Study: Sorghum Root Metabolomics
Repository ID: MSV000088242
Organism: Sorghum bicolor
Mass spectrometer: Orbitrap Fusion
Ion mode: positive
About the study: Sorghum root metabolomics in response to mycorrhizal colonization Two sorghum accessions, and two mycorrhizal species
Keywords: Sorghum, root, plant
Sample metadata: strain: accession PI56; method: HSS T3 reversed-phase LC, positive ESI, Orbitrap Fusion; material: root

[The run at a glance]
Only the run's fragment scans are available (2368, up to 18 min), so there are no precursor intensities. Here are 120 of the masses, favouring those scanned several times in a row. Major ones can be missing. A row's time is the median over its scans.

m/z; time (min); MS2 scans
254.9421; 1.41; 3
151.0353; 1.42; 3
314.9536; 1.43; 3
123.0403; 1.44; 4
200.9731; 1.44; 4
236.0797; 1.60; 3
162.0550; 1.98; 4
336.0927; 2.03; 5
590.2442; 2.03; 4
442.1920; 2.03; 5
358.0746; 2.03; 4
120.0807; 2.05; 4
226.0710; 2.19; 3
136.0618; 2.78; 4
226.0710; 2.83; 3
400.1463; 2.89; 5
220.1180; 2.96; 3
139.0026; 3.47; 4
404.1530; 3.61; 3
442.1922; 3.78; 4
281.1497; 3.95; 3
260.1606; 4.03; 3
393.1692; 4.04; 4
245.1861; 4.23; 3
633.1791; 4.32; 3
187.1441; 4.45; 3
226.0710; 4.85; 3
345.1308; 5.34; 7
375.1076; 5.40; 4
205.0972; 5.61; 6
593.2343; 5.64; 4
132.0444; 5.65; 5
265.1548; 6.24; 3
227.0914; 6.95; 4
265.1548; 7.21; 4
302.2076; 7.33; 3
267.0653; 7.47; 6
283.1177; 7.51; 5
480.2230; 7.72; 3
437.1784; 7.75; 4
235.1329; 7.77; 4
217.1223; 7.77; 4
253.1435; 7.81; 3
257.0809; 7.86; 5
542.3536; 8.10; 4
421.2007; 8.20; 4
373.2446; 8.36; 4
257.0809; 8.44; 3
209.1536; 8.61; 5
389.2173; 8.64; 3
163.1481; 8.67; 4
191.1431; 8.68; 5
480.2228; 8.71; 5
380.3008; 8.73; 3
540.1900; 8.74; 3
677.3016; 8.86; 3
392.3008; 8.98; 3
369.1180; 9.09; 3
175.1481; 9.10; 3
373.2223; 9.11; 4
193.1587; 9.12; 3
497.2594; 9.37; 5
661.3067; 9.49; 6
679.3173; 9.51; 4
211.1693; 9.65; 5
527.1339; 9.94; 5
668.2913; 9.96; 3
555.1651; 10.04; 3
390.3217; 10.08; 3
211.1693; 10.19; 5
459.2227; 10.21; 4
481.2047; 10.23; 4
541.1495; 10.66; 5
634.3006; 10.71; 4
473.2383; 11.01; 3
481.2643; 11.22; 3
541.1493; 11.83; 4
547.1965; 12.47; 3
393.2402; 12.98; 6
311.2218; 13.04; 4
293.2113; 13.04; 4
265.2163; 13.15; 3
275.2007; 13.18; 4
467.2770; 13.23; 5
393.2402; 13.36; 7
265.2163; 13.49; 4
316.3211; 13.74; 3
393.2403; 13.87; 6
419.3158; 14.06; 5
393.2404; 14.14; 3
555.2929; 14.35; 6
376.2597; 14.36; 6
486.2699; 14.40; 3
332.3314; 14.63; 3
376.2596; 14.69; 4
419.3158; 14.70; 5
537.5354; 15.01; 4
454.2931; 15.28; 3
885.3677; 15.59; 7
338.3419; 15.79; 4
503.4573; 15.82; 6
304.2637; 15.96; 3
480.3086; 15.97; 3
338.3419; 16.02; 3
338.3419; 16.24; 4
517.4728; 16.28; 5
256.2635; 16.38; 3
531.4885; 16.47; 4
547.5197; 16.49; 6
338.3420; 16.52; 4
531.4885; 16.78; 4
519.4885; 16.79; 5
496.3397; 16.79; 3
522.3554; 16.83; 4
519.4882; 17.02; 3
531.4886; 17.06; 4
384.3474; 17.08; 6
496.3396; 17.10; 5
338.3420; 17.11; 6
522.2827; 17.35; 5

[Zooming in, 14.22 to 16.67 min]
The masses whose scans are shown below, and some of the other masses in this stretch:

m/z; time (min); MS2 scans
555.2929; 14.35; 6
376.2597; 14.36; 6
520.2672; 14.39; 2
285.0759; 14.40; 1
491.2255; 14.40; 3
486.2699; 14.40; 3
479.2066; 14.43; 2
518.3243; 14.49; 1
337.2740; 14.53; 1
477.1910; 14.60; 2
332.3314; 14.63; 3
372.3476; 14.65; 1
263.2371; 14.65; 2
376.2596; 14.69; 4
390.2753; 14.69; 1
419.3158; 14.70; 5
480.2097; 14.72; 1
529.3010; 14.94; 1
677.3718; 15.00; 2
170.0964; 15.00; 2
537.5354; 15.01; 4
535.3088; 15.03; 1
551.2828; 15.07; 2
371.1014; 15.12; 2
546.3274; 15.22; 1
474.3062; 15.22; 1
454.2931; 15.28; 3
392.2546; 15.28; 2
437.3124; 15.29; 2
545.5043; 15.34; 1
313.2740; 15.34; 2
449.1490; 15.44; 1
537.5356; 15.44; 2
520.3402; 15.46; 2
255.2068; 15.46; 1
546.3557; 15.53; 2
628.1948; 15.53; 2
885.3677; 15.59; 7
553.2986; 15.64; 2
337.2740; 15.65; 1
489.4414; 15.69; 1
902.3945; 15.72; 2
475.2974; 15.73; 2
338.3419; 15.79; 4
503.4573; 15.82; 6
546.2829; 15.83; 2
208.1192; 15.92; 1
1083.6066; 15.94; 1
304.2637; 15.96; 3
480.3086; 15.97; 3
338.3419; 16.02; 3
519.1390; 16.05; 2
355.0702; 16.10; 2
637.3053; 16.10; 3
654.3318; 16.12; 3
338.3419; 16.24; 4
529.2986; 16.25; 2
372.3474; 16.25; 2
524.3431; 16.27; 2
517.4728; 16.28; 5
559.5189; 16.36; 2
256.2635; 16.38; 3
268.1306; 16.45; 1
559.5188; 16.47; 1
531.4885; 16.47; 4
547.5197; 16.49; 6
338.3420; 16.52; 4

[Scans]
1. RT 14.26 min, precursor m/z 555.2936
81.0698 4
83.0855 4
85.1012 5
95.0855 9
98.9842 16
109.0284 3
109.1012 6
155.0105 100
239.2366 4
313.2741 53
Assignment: Likely the lipid LPI 16:0 (C25H49O12P, [M+H-H2O]+).
Assigned peaks:
85.1012: C6H13+
95.0855: C7H11+
98.9842: H4O4P+
109.1012: C8H13+
155.0105: C3H8O5P+
239.2366: C16H31O+

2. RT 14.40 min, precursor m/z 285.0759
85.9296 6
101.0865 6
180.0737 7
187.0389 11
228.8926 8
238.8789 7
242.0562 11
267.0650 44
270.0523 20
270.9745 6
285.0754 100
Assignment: Ion C16H13O5+, likely [M+H]+ of C16H12O5; structure open.
Assigned peaks:
187.0389: C11H7O3+ (C5H6O2 lost)
242.0562: C14H10O4+•
267.0650: C16H11O4+ (H2O lost)
270.0523: C15H10O5+•
285.0754: C16H13O5+ (precursor)

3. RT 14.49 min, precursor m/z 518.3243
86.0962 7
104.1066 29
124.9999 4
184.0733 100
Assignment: lysophosphatidylcholine; LPC 18:3; C26H48NO7P; [M+H]+.
Assigned peaks:
86.0962: C5H12N+
104.1066: C5H14NO+
184.0733: C5H15NO4P+

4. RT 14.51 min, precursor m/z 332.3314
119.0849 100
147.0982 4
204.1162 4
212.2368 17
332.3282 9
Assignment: Composition C23H42N+; not identified further. Likely class: Benzene and substituted derivatives.
Assigned peaks:
119.0849: C9H11+
212.2368: C14H30N+ (C9H12 lost)
332.3282: C23H42N+ (precursor)

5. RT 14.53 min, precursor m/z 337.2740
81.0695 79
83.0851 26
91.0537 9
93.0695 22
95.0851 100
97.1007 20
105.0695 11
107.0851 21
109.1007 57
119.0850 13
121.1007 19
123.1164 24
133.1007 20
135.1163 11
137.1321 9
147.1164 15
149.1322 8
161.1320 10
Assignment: Composition C21H37O3+; not identified further.
Assigned peaks:
81.0695: C6H9+
83.0851: C6H11+
91.0537: C7H7+
93.0695: C7H9+
95.0851: C7H11+
97.1007: C7H13+
105.0695: C8H9+
107.0851: C8H11+
109.1007: C8H13+
119.0850: C9H11+
121.1007: C9H13+
123.1164: C9H15+
133.1007: C10H13+
135.1163: C10H15+
137.1321: C10H17+
147.1164: C11H15+ (C10H22O3 lost)
149.1322: C11H17+ (C10H20O3 lost)
161.1320: C12H17+ (C9H20O3 lost)

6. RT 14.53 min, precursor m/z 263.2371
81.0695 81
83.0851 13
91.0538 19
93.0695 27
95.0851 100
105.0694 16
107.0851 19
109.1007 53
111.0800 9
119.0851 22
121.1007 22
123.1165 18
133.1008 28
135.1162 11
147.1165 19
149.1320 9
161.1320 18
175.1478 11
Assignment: Composition C18H31O+; not identified further. Likely class: Fatty Acyls.
Assigned peaks:
81.0695: C6H9+ (C12H22O lost)
83.0851: C6H11+ (C12H20O lost)
91.0538: C7H7+ (C11H24O lost)
93.0695: C7H9+ (C11H22O lost)
95.0851: C7H11+ (C11H20O lost)
105.0694: C8H9+ (C10H22O lost)
107.0851: C8H11+ (C10H20O lost)
109.1007: C8H13+ (C10H18O lost)
111.0800: C7H11O+ (C11H20 lost)
119.0851: C9H11+ (C9H20O lost)
121.1007: C9H13+ (C9H18O lost)
123.1165: C9H15+ (C9H16O lost)
133.1008: C10H13+ (C8H18O lost)
135.1162: C10H15+ (C8H16O lost)
147.1165: C11H15+ (C7H16O lost)
149.1320: C11H17+ (C7H14O lost)
161.1320: C12H17+ (C6H14O lost)
175.1478: C13H19+ (C5H12O lost)

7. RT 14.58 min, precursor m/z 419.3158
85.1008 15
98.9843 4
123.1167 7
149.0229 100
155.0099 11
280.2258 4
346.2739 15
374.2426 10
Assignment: Ion C26H43O4+, likely [M+H]+ of C26H42O4; structure open. Likely class: Benzene and substituted derivatives.
Assigned peaks:
85.1008: C6H13+
123.1167: C9H15+
149.0229: C8H5O3+

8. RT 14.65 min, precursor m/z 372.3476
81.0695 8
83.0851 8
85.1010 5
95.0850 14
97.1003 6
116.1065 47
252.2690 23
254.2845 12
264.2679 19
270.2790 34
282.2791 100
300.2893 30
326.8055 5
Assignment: Ion C22H46NO3+, likely [M+H]+ of C22H45NO3; structure open.
Assigned peaks:
81.0695: C6H9+
83.0851: C6H11+
85.1010: C6H13+
95.0850: C7H11+
97.1003: C7H13+
116.1065: C6H14NO+
270.2790: C17H36NO+ (C5H10O2 lost)
282.2791: C18H36NO+ (C4H10O2 lost)
300.2893: C18H38NO2+ (C4H8O lost)

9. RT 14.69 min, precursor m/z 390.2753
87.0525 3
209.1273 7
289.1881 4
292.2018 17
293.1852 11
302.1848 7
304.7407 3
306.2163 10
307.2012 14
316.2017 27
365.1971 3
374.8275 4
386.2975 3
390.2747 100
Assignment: Ion C22H36N3O3+, likely [M+H]+ of C22H35N3O3; structure open.
Assigned peaks:
209.1273: C11H17N2O2+ (C11H19NO lost)
292.2018: C16H26N3O2+ (C6H10O lost)
293.1852: C16H25N2O3+ (C6H11N lost)
302.1848: C17H24N3O2+ (C5H12O lost)
306.2163: C17H28N3O2+ (C5H8O lost)
307.2012: C17H27N2O3+ (C5H9N lost)
316.2017: C18H26N3O2+ (C4H10O lost)
390.2747: C22H36N3O3+ (precursor)
Structure candidates for C22H35N3O3 [M+H]+, most likely first:
0.14 CCC(C)(C)C(=O)Nc1cc(NC(=O)C(C)(C)C)cc(NC(=O)C(C)(C)C)c1
0.09 CC(C)(C)CC(=O)Nc1cc(NC(=O)C(C)(C)C)cc(NC(=O)C(C)(C)C)c1
0.77 other

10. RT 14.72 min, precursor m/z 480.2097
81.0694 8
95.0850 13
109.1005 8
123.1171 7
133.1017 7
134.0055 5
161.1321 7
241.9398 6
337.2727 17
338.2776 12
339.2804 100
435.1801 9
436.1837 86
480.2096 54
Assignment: Fragments with one fitting formula: 161.1321 C12H17+, 109.1005 C8H13+, 95.0850 C7H11+, 81.0694 C6H9+. No formula scored well. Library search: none.

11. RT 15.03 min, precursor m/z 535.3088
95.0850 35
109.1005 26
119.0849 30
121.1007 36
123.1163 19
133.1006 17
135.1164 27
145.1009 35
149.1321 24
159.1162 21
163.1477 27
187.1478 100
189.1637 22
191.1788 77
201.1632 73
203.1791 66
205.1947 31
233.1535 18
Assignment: Ranked ion formulas (unconfirmed): C30H47O6S+ 0.52; C24H48NaO11+ 0.14. Top candidate: [M+H]+ of C30H46O6S. Assuming C30H47O6S+: peaks explained: 233.1535 C15H21O2+, 205.1947 C15H25+, 203.1791 C15H23+, 201.1632 C15H21+, 191.1788 C14H23+, 189.1637 C14H21+, 187.1478 C14H19+, 163.1477 C12H19+, 159.1162 C12H15+, 149.1321 C11H17+, 145.1009 C11H13+, 135.1164 C10H15+, 133.1006 C10H13+, 123.1163 C9H15+, 121.1007 C9H13+, 119.0849 C9H11+, 109.1005 C8H13+, 95.0850 C7H11+. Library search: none.

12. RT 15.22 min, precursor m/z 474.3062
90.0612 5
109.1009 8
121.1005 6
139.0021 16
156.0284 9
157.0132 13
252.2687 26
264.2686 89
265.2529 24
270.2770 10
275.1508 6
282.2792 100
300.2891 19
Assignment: Fragments with one fitting formula: 156.0284 C6H6NO4+, 121.1005 C9H13+, 109.1009 C8H13+. No formula scored well. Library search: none.

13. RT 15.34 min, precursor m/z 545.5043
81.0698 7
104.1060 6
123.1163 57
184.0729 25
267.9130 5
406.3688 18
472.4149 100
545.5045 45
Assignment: Ranked ion formulas (unconfirmed): C35H65N2O2+ 0.84. Top candidate: [M+H]+ of C35H64N2O2. Assuming C35H65N2O2+: fragments: 472.4149 C31H54NO2+, 123.1163 C9H15+, 104.1060 C5H14NO+, 81.0698 C6H9+. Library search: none.

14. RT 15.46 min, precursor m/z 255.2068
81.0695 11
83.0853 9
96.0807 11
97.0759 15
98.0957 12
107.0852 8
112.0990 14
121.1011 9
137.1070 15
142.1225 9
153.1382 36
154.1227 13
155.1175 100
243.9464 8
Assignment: Ranked ion formulas (unconfirmed): C14H27N2O2+ 0.85. Assuming C14H27N2O2+: peaks explained: 155.1175 C8H15N2O+, 154.1227 C9H16NO+, 153.1382 C9H17N2+, 142.1225 C8H16NO+, 137.1070 C8H13N2+, 121.1011 C9H13+, 107.0852 C8H11+, 98.0957 C6H12N+, 97.0759 C5H9N2+, 96.0807 C6H10N+, 83.0853 C6H11+, 81.0695 C6H9+. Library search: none.

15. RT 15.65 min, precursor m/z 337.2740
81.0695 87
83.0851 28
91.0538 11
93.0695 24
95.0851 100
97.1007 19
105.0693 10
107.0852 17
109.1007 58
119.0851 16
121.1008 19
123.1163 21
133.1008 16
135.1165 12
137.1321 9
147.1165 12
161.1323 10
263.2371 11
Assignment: Ion C21H37O3+, likely [M+H-H2O]+ of C21H38O4; structure open.
Assigned peaks:
81.0695: C6H9+
83.0851: C6H11+
91.0538: C7H7+
93.0695: C7H9+
95.0851: C7H11+
97.1007: C7H13+
105.0693: C8H9+
107.0852: C8H11+
109.1007: C8H13+
119.0851: C9H11+
121.1008: C9H13+
123.1163: C9H15+
133.1008: C10H13+
135.1165: C10H15+
137.1321: C10H17+
147.1165: C11H15+ (C10H22O3 lost)
161.1323: C12H17+ (C9H20O3 lost)
263.2371: C18H31O+ (C3H6O2 lost)

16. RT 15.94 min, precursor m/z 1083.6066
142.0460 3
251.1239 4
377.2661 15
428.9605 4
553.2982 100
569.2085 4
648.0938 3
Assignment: Best ion formula, uncertain: C54H92NaO20+. This ion alone may not settle the call. Some main peaks are unassigned, so the spectrum may be mixed.

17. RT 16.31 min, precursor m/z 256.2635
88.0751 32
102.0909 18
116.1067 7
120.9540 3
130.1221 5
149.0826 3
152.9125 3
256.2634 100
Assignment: [M+H]+ of C16H33NO; probably Palmitamide, CCCCCCCCCCCCCCCC(N)=O or a near isomer. Likely class: Fatty Acyls.
Assigned peaks:
88.0751: C4H10NO+ (C12H24 lost)
102.0909: C5H12NO+ (C11H22 lost)
116.1067: C6H14NO+ (C10H20 lost)
130.1221: C7H16NO+ (C9H18 lost)
256.2634: C16H34NO+ (precursor)

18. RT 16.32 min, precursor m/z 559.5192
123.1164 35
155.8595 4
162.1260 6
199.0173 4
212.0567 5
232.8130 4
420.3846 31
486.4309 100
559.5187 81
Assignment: Best ion formula, uncertain: C34H68N2NaO2+. This ion alone may not settle the call.

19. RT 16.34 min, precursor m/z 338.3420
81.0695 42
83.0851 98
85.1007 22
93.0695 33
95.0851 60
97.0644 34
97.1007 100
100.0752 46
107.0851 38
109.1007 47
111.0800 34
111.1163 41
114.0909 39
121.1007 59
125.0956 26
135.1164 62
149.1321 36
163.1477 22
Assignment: Ion C22H44NO+, likely [M+H]+ of C22H43NO; structure open. Likely class: Fatty Acyls.
Assigned peaks:
81.0695: C6H9+
83.0851: C6H11+
85.1007: C6H13+
93.0695: C7H9+
95.0851: C7H11+
97.0644: C6H9O+
97.1007: C7H13+
100.0752: C5H10NO+
107.0851: C8H11+
109.1007: C8H13+
111.0800: C7H11O+
111.1163: C8H15+
114.0909: C6H12NO+
121.1007: C9H13+
125.0956: C8H13O+
135.1164: C10H15+
149.1321: C11H17+
163.1477: C12H19+

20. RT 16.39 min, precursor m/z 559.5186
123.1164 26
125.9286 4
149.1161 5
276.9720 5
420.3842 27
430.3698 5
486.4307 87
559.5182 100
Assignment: Best ion formula, uncertain: C34H68N2NaO2+. This ion alone may not settle the call.

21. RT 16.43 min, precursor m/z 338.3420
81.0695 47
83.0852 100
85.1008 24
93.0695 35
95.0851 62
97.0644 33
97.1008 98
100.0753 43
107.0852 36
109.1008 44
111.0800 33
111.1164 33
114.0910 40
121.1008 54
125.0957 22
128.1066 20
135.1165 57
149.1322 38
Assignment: Ion C22H44NO+, likely [M+H]+ of C22H43NO; structure open. Likely class: Fatty Acyls.
Assigned peaks:
81.0695: C6H9+
83.0852: C6H11+
85.1008: C6H13+
93.0695: C7H9+
95.0851: C7H11+
97.0644: C6H9O+
97.1008: C7H13+
100.0753: C5H10NO+
107.0852: C8H11+
109.1008: C8H13+
111.0800: C7H11O+
111.1164: C8H15+
114.0910: C6H12NO+
121.1008: C9H13+
125.0957: C8H13O+
128.1066: C7H14NO+
135.1165: C10H15+
149.1322: C11H17+

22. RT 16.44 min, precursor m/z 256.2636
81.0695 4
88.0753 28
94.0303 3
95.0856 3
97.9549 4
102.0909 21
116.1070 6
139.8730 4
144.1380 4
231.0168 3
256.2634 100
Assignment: [M+H]+ of C16H33NO; probably Palmitamide, CCCCCCCCCCCCCCCC(N)=O or a near isomer. Likely class: Fatty Acyls.
Assigned peaks:
81.0695: C6H9+
88.0753: C4H10NO+ (C12H24 lost)
95.0856: C7H11+
102.0909: C5H12NO+ (C11H22 lost)
116.1070: C6H14NO+ (C10H20 lost)
144.1380: C8H18NO+ (C8H16 lost)
256.2634: C16H34NO+ (precursor)

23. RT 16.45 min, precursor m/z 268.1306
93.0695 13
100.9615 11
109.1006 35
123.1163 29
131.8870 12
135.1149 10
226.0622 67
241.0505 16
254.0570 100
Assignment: Fragments with one fitting formula: 123.1163 C9H15+, 109.1006 C8H13+, 93.0695 C7H9+. No formula scored well. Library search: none.

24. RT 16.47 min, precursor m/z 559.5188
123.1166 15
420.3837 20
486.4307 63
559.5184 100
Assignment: Best ion formula, uncertain: C34H68N2NaO2+. This ion alone may not settle the call.

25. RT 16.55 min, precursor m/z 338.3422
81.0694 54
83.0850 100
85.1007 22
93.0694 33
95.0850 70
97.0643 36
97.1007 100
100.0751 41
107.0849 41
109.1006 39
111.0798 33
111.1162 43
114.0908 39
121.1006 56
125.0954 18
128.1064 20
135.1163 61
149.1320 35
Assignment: Ion C22H44NO+, likely [M+H]+ of C22H43NO; structure open. Likely class: Fatty Acyls.
Assigned peaks:
81.0694: C6H9+
83.0850: C6H11+
85.1007: C6H13+
93.0694: C7H9+
95.0850: C7H11+
97.0643: C6H9O+
97.1007: C7H13+
100.0751: C5H10NO+
107.0849: C8H11+
109.1006: C8H13+
111.0798: C7H11O+
111.1162: C8H15+
114.0908: C6H12NO+
121.1006: C9H13+
125.0954: C8H13O+
128.1064: C7H14NO+
135.1163: C10H15+
149.1320: C11H17+

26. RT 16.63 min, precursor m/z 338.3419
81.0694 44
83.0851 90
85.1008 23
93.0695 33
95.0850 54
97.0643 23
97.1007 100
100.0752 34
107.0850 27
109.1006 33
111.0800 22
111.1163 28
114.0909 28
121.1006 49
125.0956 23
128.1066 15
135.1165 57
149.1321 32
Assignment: Ion C22H44NO+, likely [M+H]+ of C22H43NO; structure open. Likely class: Fatty Acyls.
Assigned peaks:
81.0694: C6H9+
83.0851: C6H11+
85.1008: C6H13+
93.0695: C7H9+
95.0850: C7H11+
97.0643: C6H9O+
97.1007: C7H13+
100.0752: C5H10NO+
107.0850: C8H11+
109.1006: C8H13+
111.0800: C7H11O+
111.1163: C8H15+
114.0909: C6H12NO+
121.1006: C9H13+
125.0956: C8H13O+
128.1066: C7H14NO+
135.1165: C10H15+
149.1321: C11H17+

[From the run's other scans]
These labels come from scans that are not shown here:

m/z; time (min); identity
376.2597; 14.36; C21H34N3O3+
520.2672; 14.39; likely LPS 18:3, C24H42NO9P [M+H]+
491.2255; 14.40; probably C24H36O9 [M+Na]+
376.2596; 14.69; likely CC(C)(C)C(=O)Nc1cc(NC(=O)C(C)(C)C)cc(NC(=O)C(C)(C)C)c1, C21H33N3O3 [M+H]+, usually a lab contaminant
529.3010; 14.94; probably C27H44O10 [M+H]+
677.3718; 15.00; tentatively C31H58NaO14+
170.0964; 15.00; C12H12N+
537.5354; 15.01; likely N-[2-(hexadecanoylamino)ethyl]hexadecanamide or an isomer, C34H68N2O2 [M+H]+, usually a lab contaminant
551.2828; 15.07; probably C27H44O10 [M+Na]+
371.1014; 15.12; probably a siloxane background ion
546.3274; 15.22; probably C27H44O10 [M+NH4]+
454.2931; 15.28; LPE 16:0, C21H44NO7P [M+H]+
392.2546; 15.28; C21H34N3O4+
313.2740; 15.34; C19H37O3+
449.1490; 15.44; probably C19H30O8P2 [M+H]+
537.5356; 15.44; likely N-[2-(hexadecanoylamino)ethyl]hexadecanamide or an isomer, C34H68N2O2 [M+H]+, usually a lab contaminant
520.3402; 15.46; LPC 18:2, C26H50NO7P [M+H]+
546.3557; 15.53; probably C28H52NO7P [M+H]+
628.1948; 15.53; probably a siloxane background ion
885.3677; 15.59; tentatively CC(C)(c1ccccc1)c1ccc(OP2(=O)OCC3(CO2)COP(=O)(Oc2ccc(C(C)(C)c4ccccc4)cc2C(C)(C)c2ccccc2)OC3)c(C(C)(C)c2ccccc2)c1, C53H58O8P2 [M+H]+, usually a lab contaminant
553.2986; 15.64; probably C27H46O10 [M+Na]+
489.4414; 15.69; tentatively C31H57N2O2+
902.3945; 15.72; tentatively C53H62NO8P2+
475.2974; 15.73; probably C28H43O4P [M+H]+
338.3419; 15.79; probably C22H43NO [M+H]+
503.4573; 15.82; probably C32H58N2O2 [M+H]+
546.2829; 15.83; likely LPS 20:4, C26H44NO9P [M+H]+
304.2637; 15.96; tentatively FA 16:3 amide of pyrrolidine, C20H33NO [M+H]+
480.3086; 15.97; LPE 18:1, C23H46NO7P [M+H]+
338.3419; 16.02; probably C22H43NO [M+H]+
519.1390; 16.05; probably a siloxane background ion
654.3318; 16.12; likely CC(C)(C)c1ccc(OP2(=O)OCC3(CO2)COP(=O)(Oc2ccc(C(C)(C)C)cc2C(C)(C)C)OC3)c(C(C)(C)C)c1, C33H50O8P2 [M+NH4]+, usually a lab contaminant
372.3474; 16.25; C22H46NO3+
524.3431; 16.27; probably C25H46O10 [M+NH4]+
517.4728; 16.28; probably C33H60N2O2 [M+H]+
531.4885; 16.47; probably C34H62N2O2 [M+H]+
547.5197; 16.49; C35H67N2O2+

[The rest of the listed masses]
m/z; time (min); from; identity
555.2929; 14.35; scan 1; likely LPI 16:0, C25H49O12P [M+H-H2O]+
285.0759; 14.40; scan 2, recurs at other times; probably C16H12O5 [M+H]+ (perhaps background, or a peak's tail)
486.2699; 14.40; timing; probably [M+NH4]+ of the molecule that gives 491.2255 (C24H36O9)
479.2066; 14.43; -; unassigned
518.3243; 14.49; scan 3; LPC 18:3, C26H48NO7P [M+H]+
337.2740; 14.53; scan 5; C21H37O3+
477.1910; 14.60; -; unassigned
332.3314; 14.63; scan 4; C23H42N+
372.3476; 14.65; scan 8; probably C22H45NO3 [M+H]+
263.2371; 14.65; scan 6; C18H31O+
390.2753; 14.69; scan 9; probably C22H35N3O3 [M+H]+
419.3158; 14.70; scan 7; probably C26H42O4 [M+H]+
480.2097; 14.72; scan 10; unassigned
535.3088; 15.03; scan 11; unassigned
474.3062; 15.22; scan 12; unassigned
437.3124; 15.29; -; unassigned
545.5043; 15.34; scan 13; unassigned
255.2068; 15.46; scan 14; unassigned
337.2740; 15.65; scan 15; probably C21H38O4 [M+H-H2O]+
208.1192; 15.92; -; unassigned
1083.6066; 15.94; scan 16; tentatively C54H92NaO20+ (the spectrum may be mixed)
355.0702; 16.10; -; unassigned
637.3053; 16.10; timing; probably [M+H]+ of the molecule that gives 654.3318 (C33H50O8P2), usually a lab contaminant
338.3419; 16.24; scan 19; probably C22H43NO [M+H]+
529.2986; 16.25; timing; probably [M+Na]+ of the molecule that gives 524.3431 (C25H46O10)
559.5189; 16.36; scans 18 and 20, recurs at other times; tentatively C34H68N2NaO2+ (perhaps background, or a peak's tail)
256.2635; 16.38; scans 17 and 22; likely Palmitamide or an isomer, C16H33NO [M+H]+, usually a lab contaminant
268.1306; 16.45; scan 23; unassigned
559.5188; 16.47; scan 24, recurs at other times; tentatively C34H68N2NaO2+ (perhaps background, or a peak's tail)
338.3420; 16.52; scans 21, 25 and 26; probably C22H43NO [M+H]+

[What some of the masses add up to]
- At 14.40 min, 2 masses probably come from one molecule, C24H36O9: 491.2255 [M+Na]+ and 486.2699 [M+NH4]+.
- At 16.12 min, 2 masses probably come from one molecule, likely CC(C)(C)c1ccc(OP2(=O)OCC3(CO2)COP(=O)(Oc2ccc(C(C)(C)C)cc2C(C)(C)C)OC3)c(C(C)(C)C)c1 (C33H50O8P2), usually a lab contaminant: 654.3318 [M+NH4]+ and 637.3053 [M+H]+.
- At 16.27 min, 2 masses probably come from one molecule, C25H46O10: 524.3431 [M+NH4]+ and 529.2986 [M+Na]+.